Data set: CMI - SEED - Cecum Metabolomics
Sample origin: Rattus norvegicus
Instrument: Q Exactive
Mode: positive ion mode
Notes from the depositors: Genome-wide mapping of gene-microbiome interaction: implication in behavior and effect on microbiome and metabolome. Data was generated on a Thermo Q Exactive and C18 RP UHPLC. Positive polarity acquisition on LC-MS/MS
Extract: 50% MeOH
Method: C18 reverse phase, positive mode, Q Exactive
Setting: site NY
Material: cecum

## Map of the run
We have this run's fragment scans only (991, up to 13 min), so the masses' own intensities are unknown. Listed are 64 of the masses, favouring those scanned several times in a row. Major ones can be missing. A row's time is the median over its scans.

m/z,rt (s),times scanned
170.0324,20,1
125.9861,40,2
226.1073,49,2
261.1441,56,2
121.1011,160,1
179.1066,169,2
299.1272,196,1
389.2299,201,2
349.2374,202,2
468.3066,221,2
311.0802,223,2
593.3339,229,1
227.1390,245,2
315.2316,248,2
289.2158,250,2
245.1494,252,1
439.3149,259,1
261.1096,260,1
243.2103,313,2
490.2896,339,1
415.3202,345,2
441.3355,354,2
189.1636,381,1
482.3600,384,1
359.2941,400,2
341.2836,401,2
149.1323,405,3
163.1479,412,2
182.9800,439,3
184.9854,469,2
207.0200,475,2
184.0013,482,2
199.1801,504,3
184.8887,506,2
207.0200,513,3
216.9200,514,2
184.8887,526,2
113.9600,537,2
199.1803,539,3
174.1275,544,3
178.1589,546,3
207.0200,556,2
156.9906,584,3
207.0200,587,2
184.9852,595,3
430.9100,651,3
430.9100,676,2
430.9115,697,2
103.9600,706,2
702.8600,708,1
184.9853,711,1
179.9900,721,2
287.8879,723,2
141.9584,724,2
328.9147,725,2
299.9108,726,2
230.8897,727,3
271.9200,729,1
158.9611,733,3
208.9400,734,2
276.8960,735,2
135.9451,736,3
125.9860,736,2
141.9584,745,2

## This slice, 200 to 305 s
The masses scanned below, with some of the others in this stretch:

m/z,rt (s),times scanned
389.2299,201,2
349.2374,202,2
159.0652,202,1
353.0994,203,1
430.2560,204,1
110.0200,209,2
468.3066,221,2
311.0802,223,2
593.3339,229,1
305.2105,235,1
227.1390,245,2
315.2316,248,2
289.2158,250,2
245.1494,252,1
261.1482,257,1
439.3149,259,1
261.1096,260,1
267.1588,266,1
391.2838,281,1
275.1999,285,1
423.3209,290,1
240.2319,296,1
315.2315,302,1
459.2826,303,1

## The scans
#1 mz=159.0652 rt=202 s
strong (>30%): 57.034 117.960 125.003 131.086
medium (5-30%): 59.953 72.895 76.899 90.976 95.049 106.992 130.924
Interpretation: Best ion formula, uncertain: C7H11O4+. This scan alone may not settle the call.

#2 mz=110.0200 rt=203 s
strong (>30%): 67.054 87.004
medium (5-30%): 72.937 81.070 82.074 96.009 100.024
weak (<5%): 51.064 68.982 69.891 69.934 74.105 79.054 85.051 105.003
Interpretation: Likely inorganic or metal-containing ion. This scan alone may not settle the call.

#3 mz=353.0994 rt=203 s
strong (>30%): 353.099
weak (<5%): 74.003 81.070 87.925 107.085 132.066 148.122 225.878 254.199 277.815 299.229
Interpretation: Best ion formula, uncertain: C18H18NaO6+. Another ion of the same compound would help confirm this.

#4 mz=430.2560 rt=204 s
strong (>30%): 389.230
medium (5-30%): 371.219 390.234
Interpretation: Composition C23H37NNaO5+; not identified further. Another ion of the same compound would help confirm this.
Fragment ions: 389.230 C21H34NaO5+ (C2H3N lost); 371.219 C21H32NaO4+ (C2H5NO lost)

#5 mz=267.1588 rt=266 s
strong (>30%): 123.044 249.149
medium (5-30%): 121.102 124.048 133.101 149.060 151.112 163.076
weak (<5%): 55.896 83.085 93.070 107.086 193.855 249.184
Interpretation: Composition C15H23O4+; not identified further.
Fragment ions: 249.149 C15H21O3+ (H2O lost); 163.076 C10H11O2+; 151.112 C10H15O+; 149.060 C9H9O2+; 133.101 C10H13+; 123.044 C7H7O2+; 121.102 C9H13+; 107.086 C8H11+; 93.070 C7H9+

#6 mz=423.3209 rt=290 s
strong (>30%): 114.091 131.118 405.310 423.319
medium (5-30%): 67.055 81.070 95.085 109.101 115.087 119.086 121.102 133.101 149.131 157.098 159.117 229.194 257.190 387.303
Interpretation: C24H43N2O4+; most likely C24H42N2O4 as [M+H]+. No structure assigned.
Fragment ions: 423.319 C24H43N2O4+ precursor; 405.310 C24H41N2O3+ (H2O lost); 159.117 C12H15+; 157.098 C7H13N2O2+; 149.131 C11H17+; 133.101 C10H13+; 131.118 C6H15N2O+; 121.102 C9H13+; 119.086 C9H11+; 115.087 C5H11N2O+; 114.091 C6H12NO+; 109.101 C8H13+; 95.085 C7H11+; 81.070 C6H9+; 67.055 C5H7+

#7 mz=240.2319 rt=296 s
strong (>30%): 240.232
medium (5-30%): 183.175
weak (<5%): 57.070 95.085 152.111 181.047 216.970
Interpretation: Composition C15H30NO+; not identified further.
Fragment ions: 240.232 C15H30NO+ precursor; 183.175 C12H23O+ (C3H7N lost); 95.085 C7H11+; 57.070 C4H9+

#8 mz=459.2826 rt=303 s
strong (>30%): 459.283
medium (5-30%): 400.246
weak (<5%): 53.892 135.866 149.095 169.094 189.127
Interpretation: Composition C24H40N2NaO5+; not identified further. Another ion of the same compound would help confirm this.
Fragment ions: 459.283 C24H40N2NaO5+ precursor; 400.246 C22H35NNaO4+ (C2H5NO lost); 189.127 C13H17O+; 169.094 C6H14N2NaO2+

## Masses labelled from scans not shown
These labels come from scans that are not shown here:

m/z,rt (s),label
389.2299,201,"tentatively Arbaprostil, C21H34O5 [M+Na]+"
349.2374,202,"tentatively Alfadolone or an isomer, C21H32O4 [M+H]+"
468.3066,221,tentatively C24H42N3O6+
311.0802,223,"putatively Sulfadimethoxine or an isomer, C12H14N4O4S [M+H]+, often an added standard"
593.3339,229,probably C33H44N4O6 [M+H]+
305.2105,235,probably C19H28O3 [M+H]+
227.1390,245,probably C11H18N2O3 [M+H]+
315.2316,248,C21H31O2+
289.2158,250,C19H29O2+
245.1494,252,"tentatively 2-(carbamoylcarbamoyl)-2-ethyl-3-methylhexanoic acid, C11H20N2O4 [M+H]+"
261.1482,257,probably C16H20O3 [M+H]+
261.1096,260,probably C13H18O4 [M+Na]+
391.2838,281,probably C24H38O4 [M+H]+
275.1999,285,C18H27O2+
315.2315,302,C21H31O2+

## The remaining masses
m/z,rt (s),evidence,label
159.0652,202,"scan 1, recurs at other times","tentatively C7H11O4+ (perhaps background, or a peak's tail)"
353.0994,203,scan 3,tentatively C18H18NaO6+
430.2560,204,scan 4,probably C23H37NNaO5+
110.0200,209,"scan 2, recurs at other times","probably an inorganic or metal-containing ion (perhaps background, or a peak's tail)"
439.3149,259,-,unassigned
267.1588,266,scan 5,C15H23O4+
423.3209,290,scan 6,probably C24H42N2O4 [M+H]+
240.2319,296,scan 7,C15H30NO+
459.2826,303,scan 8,probably C24H40N2NaO5+